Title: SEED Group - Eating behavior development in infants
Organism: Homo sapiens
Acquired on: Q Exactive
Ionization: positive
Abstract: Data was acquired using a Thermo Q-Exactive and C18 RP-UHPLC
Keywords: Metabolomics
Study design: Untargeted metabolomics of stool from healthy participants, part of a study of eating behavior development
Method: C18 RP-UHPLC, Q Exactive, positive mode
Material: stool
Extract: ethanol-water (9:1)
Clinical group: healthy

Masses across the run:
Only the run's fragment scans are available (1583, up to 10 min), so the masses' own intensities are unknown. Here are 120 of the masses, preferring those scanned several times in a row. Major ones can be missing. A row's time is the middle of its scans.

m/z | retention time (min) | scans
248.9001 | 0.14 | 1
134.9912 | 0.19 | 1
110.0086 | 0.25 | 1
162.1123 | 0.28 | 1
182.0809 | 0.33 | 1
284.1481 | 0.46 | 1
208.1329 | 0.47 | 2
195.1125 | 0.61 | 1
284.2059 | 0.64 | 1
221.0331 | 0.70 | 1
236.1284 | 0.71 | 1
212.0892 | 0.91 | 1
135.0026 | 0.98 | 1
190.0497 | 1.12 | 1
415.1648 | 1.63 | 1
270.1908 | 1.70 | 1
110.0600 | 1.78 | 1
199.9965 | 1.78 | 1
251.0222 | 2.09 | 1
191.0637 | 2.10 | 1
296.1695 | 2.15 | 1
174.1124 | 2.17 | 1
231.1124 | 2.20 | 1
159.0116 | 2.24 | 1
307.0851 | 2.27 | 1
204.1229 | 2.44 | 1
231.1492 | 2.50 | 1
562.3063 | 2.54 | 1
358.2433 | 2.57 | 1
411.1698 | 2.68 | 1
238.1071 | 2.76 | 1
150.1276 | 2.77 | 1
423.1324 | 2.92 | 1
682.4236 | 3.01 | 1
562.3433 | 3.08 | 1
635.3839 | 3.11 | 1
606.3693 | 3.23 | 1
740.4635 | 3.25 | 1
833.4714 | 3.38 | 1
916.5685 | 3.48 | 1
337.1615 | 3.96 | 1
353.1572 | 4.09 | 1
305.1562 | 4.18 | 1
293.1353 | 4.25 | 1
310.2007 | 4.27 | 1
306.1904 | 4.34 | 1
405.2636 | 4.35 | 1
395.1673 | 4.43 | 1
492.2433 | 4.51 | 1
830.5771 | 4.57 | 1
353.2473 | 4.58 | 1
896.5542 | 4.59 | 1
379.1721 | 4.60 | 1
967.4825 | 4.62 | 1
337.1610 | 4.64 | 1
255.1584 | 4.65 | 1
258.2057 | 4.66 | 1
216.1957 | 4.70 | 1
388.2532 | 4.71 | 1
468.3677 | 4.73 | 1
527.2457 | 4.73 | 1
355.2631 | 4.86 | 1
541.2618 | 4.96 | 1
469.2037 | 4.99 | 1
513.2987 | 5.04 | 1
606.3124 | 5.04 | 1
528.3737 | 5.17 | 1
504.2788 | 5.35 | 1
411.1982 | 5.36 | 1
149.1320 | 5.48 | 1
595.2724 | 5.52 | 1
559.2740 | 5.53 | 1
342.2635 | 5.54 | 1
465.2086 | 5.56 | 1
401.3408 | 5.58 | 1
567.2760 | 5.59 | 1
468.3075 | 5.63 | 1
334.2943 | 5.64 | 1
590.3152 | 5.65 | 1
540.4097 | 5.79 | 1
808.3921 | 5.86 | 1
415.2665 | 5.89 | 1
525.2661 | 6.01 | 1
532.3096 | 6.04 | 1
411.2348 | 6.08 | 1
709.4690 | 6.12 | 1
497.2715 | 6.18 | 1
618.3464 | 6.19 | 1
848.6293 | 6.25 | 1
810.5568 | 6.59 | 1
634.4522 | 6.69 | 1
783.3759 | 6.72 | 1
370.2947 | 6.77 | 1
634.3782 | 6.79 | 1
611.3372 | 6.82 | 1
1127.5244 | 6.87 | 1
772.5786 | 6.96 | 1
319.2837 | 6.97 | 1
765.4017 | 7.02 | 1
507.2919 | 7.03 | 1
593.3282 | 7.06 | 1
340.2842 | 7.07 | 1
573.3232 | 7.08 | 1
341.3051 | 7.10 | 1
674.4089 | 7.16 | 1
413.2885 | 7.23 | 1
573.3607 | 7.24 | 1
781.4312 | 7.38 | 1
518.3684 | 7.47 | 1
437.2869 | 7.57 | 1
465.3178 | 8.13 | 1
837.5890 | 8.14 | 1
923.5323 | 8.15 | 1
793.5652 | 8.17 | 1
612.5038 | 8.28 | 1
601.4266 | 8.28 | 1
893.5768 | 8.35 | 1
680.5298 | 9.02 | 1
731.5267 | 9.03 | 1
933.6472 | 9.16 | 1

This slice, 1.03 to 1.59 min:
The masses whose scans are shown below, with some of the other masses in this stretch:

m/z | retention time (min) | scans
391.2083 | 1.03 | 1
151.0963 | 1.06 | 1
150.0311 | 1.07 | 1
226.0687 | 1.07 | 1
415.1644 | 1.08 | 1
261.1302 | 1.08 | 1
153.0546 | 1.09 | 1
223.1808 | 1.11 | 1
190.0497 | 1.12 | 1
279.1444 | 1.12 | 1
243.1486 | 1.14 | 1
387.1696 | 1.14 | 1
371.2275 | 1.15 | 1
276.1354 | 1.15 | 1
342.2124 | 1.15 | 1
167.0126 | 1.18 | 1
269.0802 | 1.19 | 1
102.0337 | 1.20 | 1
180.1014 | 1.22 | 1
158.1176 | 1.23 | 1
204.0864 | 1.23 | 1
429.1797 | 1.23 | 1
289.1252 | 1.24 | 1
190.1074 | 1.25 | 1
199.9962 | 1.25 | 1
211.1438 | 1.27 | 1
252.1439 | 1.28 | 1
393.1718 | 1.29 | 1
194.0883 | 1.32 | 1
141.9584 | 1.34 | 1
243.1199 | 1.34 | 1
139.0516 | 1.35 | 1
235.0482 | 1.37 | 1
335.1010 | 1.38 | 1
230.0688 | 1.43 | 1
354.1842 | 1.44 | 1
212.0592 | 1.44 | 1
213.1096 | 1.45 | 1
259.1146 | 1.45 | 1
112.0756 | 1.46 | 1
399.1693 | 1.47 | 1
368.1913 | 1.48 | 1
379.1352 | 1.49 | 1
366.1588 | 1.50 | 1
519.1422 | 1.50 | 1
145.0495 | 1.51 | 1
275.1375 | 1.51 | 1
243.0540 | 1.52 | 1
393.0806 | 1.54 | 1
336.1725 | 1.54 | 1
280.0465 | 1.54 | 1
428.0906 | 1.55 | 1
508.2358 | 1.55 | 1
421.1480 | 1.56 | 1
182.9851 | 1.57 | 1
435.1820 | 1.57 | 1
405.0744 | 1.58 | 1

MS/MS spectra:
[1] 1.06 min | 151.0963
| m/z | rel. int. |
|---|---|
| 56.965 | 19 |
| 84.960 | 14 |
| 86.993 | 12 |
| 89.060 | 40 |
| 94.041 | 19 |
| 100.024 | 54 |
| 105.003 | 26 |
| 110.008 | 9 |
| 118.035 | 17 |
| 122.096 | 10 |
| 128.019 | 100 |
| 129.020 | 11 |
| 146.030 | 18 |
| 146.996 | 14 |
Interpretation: Best ion formula, uncertain: C6H15O4+. This scan alone may not settle the call. Some main peaks are unassigned, so the spectrum may be mixed.

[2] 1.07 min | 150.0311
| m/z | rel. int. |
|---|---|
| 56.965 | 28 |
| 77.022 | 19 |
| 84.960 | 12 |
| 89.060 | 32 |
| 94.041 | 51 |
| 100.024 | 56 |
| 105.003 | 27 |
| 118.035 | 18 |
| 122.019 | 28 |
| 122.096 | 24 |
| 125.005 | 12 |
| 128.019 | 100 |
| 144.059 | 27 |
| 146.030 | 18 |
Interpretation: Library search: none. No confident formula. By mass alone: 89.060 C4H9O2+.

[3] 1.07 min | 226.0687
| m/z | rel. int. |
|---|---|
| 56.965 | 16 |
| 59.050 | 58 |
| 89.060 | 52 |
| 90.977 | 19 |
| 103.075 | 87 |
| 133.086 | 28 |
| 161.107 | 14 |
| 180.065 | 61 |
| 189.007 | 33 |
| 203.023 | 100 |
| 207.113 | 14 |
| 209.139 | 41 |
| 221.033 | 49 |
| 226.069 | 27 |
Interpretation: Best ion formula, uncertain: C8H13NNaO5+. This ion alone may not settle the call.

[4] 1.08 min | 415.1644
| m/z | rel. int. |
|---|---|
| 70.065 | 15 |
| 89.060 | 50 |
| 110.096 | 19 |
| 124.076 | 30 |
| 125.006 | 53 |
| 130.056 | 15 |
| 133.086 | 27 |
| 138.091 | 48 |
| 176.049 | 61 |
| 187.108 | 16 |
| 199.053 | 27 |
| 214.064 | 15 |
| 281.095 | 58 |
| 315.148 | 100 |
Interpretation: C17H27N4O6S+; most likely C17H26N4O6S as [M+H]+. No structure assigned. (p = 0.79).
Annotated peaks: m/z 70.065 C4H8N+; m/z 89.060 C4H9O2+; m/z 110.096 C7H12N+; m/z 124.076 C7H10NO+; m/z 125.006 C6H5OS+; m/z 138.091 C8H12NO+; m/z 187.108 C8H15N2O3+; m/z 281.095 C13H17N2O3S+; m/z 315.148 C13H23N4O3S+

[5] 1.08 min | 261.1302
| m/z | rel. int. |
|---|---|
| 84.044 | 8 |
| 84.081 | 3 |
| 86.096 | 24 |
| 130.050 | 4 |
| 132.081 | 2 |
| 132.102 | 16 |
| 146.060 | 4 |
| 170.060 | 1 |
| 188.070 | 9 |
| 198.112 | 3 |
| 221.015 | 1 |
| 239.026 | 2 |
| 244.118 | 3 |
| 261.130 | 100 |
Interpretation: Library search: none. No confident formula. By mass alone: 132.102 C6H14NO2+.

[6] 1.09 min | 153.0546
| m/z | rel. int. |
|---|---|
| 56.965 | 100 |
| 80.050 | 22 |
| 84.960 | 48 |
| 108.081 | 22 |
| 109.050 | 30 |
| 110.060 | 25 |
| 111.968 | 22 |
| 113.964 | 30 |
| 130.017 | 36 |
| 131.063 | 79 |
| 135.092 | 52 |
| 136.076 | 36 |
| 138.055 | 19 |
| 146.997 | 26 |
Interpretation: Best ion formula, uncertain: C8H9O3+. Some main peaks are unassigned, so the spectrum may be mixed.

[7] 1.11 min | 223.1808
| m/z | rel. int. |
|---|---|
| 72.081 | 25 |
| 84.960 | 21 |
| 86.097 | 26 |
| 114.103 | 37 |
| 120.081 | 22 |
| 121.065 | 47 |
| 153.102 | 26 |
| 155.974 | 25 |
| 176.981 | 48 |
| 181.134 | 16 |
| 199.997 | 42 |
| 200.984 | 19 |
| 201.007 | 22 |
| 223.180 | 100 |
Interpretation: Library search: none. No confident formula. Losses from the precursor: C3H6 to 181.134. By mass alone: 153.102 C8H13N2O+, 121.065 C8H9O+, 120.081 C8H10N+, 86.097 C5H12N+, 72.081 C4H10N+.

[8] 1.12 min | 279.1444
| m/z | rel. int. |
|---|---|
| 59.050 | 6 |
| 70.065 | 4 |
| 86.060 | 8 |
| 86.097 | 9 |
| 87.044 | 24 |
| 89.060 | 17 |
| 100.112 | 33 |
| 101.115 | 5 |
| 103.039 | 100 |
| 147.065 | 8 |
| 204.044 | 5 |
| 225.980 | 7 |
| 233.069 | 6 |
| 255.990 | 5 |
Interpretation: Best ion formula, uncertain: C12H23O7+. (p = 0.81).
Annotated peaks: m/z 59.050 C3H7O+; m/z 87.044 C4H7O2+; m/z 89.060 C4H9O2+; m/z 103.039 C4H7O3+; m/z 147.065 C6H11O4+
Structure candidates for C12H22O7 [M+H]+, most likely first: 1,4,7,10,13,16-hexaoxacyclooctadecan-2-one, O=C1COCCOCCOCCOCCOCCO1, p=36%; C1=COCCOCCOOCCOCCOCCO1 (in silico), p=3%; not listed, p=61%

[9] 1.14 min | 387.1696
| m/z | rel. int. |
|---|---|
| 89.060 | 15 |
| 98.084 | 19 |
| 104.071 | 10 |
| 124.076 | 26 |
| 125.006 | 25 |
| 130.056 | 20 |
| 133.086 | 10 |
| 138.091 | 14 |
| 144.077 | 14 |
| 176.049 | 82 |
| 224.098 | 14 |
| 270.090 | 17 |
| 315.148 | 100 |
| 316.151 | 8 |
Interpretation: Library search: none. Formula candidates: C16H27N4O5S+, score 0.13. By mass alone: 138.091 C8H12NO+, 124.076 C7H10NO+, 104.071 C4H10NO2+, 89.060 C4H9O2+.

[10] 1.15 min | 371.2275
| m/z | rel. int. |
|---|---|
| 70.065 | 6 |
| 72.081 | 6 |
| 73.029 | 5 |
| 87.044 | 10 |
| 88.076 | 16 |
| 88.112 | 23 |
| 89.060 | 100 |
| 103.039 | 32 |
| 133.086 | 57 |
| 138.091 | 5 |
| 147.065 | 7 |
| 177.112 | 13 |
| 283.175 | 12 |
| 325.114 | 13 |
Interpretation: [M+H]+ of C16H34O9, probably Octaethylene glycol, OCCOCCOCCOCCOCCOCCOCCOCCO. (p = 0.81).
Annotated peaks: m/z 73.029 C3H5O2+; m/z 87.044 C4H7O2+; m/z 89.060 C4H9O2+; m/z 103.039 C4H7O3+; m/z 147.065 C6H11O4+; m/z 177.112 C8H17O4+; m/z 283.175 C12H27O7+ loss of C4H8O2
Structure candidates for C16H34O9 [M+H]+, most likely first: Octaethylene glycol, OCCOCCOCCOCCOCCOCCOCCOCCO, p=81%; not listed, p=19%

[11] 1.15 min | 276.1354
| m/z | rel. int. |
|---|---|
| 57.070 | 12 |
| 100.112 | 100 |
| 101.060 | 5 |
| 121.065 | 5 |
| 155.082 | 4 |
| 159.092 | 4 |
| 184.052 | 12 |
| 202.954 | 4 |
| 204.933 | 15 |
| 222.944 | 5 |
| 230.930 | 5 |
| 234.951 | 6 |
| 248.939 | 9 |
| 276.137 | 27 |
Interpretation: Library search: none. Formula candidates: C12H23NO4P+, score 0.31. By mass alone: 121.065 C8H9O+, 100.112 C6H14N+, 57.070 C4H9+.

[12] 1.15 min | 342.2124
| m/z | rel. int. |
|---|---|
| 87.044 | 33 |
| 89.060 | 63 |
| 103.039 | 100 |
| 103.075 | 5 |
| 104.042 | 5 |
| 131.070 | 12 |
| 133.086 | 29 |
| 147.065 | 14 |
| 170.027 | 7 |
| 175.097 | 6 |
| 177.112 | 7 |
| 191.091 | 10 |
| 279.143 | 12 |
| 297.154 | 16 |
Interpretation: [M+NH4]+ of C14H28O8; a weak lead is CCOC(=O)COCCOCCOCCOCCOCCO or something close to it. (p = 0.51).
Annotated peaks: m/z 87.044 C4H7O2+; m/z 89.060 C4H9O2+; m/z 103.039 C4H7O3+; m/z 103.075 C5H11O2+; m/z 131.070 C6H11O3+; m/z 147.065 C6H11O4+; m/z 175.097 C8H15O4+; m/z 177.112 C8H17O4+; m/z 279.143 C12H23O7+; m/z 297.154 C12H25O8+ loss of C2H7N
Structure candidates for C14H28O8 [M+NH4]+, most likely first: CCOC(=O)COCCOCCOCCOCCOCCO, p=42%; not listed, p=58%

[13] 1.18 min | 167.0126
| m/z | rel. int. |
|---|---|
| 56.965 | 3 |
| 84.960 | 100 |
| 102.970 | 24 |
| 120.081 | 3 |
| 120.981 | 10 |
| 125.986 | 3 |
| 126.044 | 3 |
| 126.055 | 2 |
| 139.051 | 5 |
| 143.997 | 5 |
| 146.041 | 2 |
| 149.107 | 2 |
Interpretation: Likely inorganic or metal-containing ion. (p = 0.80)

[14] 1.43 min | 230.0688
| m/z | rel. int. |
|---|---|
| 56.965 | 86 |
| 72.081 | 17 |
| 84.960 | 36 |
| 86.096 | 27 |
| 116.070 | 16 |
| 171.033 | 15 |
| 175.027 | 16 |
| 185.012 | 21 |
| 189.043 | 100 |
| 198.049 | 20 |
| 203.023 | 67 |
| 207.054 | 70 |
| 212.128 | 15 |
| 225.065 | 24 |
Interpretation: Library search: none. No confident formula. Losses from the precursor: C2H7N to 185.012. By mass alone: 116.070 C5H10NO2+, 86.096 C5H12N+, 72.081 C4H10N+.

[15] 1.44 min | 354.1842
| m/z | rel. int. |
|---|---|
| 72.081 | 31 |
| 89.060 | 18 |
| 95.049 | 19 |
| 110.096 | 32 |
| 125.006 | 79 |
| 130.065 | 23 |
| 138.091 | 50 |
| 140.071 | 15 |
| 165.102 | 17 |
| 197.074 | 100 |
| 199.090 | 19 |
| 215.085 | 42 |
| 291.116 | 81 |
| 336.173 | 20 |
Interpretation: Best ion formula, uncertain: C17H28N3O3S+. (p = 0.76).
Annotated peaks: m/z 72.081 C4H10N+; m/z 95.049 C6H7O+; m/z 110.096 C7H12N+; m/z 125.006 C6H5OS+; m/z 130.065 C9H8N+; m/z 138.091 C8H12NO+; m/z 140.071 C7H10NO2+; m/z 165.102 C9H13N2O+; m/z 197.074 C9H13N2OS+; m/z 199.090 C9H15N2OS+; m/z 215.085 C9H15N2O2S+; m/z 291.116 C15H19N2O2S+; m/z 336.173 C17H26N3O2S+ loss of H2O

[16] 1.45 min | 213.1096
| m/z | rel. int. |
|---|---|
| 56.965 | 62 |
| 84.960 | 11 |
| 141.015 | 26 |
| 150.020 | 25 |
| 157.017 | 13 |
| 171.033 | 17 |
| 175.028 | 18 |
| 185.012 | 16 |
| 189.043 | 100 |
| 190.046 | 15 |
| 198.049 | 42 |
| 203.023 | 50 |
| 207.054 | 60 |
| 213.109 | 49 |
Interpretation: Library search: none. No confident formula.

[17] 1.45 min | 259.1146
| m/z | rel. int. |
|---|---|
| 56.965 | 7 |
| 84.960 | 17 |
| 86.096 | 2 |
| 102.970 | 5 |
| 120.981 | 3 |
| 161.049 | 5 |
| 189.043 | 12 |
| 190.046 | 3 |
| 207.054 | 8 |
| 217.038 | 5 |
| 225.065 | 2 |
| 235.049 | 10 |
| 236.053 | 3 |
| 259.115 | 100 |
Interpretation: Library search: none. No confident formula. By mass alone: 86.096 C5H12N+.

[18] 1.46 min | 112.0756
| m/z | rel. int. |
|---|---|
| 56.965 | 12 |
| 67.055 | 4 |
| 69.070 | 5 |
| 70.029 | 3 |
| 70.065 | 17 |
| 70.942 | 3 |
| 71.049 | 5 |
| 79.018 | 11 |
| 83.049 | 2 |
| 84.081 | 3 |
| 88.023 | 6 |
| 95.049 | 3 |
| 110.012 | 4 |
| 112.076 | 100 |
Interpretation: Ion formula C6H10NO+; adduct and structure open. (p = 1.00).
Annotated peaks: m/z 67.055 C5H7+ loss of CH3NO; m/z 69.070 C5H9+ loss of HNCO; m/z 70.029 C3H4NO+ loss of C3H6; m/z 70.065 C4H8N+ loss of C2H2O; m/z 71.049 C4H7O+ loss of C2H3N; m/z 83.049 C5H7O+ loss of CH3N; m/z 84.081 C5H10N+ loss of CO; m/z 95.049 C6H7O+ loss of NH3; m/z 112.076 C6H10NO+ precursor

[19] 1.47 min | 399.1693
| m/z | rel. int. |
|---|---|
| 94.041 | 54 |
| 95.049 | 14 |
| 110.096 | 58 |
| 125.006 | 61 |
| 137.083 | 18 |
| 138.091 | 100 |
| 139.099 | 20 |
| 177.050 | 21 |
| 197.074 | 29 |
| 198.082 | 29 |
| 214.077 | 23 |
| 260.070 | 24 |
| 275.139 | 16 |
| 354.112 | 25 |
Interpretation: C17H27N4O5S+; most likely C17H26N4O5S as [M+H]+. No structure assigned. This scan alone may not settle the call. (p = 0.78).
Annotated peaks: m/z 94.041 C6H6O+•; m/z 95.049 C6H7O+; m/z 110.096 C7H12N+; m/z 125.006 C6H5OS+; m/z 137.083 C8H11NO+•; m/z 138.091 C8H12NO+; m/z 177.050 C5H9N2O5+; m/z 197.074 C9H13N2OS+; m/z 198.082 C9H14N2OS+•; m/z 260.070 C9H14N3O4S+; m/z 275.139 C15H19N2O3+; m/z 354.112 C15H20N3O5S+ loss of C2H7N

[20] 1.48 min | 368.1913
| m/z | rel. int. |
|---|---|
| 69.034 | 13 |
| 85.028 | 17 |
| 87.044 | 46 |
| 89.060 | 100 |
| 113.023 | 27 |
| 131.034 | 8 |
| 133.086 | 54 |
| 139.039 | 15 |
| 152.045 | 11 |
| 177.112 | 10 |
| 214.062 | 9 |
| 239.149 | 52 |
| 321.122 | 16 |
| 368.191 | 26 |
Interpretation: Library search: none. Formula candidates: C15H30NO9+, score 0.81. Under C15H30NO9+: fragment formulas: 239.149 C10H23O6+, 177.112 C8H17O4+, 139.039 C7H7O3+, 131.034 C5H7O4+, 113.023 C5H5O3+, 89.060 C4H9O2+, 87.044 C4H7O2+, 85.028 C4H5O2+, 69.034 C4H5O+. Losses from the precursor: C5H7NO3 to 239.149.

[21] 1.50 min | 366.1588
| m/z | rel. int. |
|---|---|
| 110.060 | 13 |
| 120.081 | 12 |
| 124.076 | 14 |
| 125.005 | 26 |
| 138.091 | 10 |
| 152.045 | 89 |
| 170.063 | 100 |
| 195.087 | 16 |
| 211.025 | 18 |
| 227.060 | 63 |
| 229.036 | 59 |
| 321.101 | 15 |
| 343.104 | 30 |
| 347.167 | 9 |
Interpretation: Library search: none. No confident formula. Losses from the precursor: C2H7N to 321.101. By mass alone: 152.045 C6H6N3O2+, 138.091 C8H12NO+, 124.076 C7H10NO+, 120.081 C8H10N+, 110.060 C6H8NO+.

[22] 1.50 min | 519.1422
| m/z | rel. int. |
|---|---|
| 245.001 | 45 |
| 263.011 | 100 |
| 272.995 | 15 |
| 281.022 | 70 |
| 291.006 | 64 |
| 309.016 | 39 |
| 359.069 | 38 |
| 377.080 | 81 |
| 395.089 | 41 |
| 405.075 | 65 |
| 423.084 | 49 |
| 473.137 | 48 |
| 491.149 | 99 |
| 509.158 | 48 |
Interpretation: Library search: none. No confident formula. Losses from the precursor: CO to 491.149, CH2O2 to 473.137.

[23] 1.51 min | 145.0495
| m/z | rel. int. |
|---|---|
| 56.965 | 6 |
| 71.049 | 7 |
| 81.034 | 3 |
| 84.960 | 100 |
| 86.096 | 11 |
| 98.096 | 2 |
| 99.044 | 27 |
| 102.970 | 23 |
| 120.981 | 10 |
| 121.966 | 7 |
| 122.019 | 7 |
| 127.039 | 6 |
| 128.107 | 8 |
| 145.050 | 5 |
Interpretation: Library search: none. No confident formula. Losses from the precursor: CH2O2 to 99.044. By mass alone: 127.039 C6H7O3+, 99.044 C5H7O2+, 71.049 C4H7O+.

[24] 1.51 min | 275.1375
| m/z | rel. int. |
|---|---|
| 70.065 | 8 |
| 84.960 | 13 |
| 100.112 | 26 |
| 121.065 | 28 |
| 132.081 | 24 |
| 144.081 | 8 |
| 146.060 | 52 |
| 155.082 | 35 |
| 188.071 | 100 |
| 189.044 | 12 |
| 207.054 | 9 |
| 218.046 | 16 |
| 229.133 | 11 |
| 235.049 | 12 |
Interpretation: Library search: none. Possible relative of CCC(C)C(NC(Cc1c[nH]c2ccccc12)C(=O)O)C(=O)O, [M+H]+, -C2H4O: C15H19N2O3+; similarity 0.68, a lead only. Formula candidates: C15H19N2O3+, score 0.76. If right, neutral C15H18N2O3, [M+H]+. Under C15H19N2O3+: fragment formulas: 229.133 C14H17N2O+, 188.071 C11H10NO2+, 155.082 C7H11N2O2+, 146.060 C9H8NO+, 144.081 C10H10N+, 132.081 C9H10N+, 121.065 C8H9O+, 100.112 C6H14N+, 70.065 C4H8N+. Losses from the precursor: CH2O2 to 229.133.

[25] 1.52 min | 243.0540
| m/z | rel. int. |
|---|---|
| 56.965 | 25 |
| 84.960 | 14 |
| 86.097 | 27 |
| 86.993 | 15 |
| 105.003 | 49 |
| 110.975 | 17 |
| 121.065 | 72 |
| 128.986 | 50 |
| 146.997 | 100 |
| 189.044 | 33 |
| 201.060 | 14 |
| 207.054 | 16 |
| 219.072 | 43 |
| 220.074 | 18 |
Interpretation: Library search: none. Formula candidates: C8H11N4O3S+, score 0.45. By mass alone: 121.065 C8H9O+.

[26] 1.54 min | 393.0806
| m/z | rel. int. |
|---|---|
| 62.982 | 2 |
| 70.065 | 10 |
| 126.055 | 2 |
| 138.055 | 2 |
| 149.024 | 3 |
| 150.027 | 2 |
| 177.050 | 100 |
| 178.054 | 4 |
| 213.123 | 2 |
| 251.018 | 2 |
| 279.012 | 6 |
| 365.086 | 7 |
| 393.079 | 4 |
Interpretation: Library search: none. Formula candidates: C12H18N4O9P+, score 0.21. By mass alone: 70.065 C4H8N+.

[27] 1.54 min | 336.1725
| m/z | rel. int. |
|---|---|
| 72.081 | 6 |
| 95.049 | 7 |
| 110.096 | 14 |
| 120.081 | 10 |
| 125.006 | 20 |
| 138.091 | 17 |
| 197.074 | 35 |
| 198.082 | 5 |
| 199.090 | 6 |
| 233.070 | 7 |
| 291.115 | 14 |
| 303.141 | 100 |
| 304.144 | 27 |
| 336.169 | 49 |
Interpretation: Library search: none. No confident formula. Losses from the precursor: C2H7N to 291.115. By mass alone: 138.091 C8H12NO+, 120.081 C8H10N+, 110.096 C7H12N+, 95.049 C6H7O+, 72.081 C4H10N+.

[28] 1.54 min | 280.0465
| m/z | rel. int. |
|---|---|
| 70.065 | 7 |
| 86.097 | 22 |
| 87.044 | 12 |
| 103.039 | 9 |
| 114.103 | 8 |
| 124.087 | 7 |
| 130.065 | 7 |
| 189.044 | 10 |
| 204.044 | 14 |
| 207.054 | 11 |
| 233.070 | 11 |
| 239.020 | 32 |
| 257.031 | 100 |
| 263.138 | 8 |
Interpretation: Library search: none. No confident formula. By mass alone: 130.065 C9H8N+, 87.044 C4H7O2+, 70.065 C4H8N+.

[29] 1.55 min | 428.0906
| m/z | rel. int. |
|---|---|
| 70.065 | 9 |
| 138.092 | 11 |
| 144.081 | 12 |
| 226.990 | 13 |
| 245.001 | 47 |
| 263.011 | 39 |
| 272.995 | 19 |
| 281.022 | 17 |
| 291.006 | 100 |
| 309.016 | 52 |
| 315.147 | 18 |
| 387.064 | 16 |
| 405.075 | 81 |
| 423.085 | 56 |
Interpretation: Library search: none. No confident formula. By mass alone: 144.081 C10H10N+, 138.092 C8H12NO+, 70.065 C4H8N+.

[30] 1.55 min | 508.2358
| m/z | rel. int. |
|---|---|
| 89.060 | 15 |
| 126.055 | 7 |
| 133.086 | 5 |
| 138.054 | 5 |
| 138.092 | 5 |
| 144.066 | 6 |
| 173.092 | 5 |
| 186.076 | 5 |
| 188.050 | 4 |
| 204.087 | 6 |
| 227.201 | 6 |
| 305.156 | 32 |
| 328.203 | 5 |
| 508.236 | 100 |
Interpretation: C20H39NNaO12+; most likely C20H39NO12 as [M+Na]+. No structure assigned. This scan alone may not settle the call. (p = 0.78).
Annotated peaks: m/z 89.060 C4H9O2+; m/z 126.055 C6H8NO2+; m/z 138.054 C7H8NO2+; m/z 138.092 C8H12NO+; m/z 144.066 C6H10NO3+; m/z 186.076 C8H12NO4+; m/z 204.087 C8H14NO5+; m/z 227.201 C14H27O2+; m/z 305.156 C12H26NaO7+; m/z 508.236 C20H39NNaO12+ precursor
Structure candidates for C20H39NO12 [M+Na]+, most likely first: CC(=O)NC1C(OCCOCCOCCOCCOCCOCCO)OC(CO)C(O)C1O (in silico), p=17%; not listed, p=83%

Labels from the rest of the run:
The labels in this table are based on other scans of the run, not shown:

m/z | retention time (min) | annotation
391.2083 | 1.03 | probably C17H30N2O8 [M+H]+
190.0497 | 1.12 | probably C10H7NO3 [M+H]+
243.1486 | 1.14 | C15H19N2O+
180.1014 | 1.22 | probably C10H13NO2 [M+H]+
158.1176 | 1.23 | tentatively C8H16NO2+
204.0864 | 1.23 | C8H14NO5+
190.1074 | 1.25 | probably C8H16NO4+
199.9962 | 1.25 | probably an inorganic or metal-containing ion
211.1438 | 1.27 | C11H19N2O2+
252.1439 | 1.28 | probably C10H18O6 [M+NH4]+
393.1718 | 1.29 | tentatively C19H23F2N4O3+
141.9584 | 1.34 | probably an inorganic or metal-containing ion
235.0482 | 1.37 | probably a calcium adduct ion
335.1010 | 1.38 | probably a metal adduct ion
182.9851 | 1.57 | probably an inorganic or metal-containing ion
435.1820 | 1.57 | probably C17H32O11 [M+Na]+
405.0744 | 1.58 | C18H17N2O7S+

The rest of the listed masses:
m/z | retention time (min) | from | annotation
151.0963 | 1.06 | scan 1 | tentatively C6H15O4+ (the spectrum may be mixed)
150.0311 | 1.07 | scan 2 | unassigned
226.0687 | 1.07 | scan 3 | tentatively C8H13NNaO5+
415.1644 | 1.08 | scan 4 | probably C17H26N4O6S [M+H]+
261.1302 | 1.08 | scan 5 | unassigned
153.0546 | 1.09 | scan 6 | tentatively C8H9O3+ (the spectrum may be mixed)
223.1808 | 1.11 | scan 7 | unassigned
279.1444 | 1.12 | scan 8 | tentatively C12H23O7+
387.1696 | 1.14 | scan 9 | unassigned
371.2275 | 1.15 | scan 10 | likely Octaethylene glycol, C16H34O9 [M+H]+, usually a lab contaminant
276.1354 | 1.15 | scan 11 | unassigned
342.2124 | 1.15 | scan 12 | tentatively CCOC(=O)COCCOCCOCCOCCOCCO or an isomer, C14H28O8 [M+NH4]+, usually a lab contaminant
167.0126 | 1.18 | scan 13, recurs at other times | probably an inorganic or metal-containing ion (perhaps background, or a peak's tail)
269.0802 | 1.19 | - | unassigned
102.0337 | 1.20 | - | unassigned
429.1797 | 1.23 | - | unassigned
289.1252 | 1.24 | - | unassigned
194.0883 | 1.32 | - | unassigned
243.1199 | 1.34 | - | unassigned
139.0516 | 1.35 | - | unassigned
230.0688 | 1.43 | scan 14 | unassigned
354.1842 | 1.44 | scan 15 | tentatively C17H28N3O3S+
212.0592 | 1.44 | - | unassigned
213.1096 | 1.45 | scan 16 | unassigned
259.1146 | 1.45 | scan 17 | unassigned
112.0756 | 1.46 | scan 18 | C6H10NO+
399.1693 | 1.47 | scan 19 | probably C17H26N4O5S [M+H]+
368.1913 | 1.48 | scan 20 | unassigned
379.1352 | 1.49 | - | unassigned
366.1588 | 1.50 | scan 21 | unassigned
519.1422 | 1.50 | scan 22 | unassigned
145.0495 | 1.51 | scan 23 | unassigned
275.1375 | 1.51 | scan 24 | unassigned
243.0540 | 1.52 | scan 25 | unassigned
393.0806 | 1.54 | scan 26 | unassigned
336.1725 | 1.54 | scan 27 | unassigned
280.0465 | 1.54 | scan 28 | unassigned
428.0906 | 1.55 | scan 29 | unassigned
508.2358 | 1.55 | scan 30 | probably C20H39NO12 [M+Na]+
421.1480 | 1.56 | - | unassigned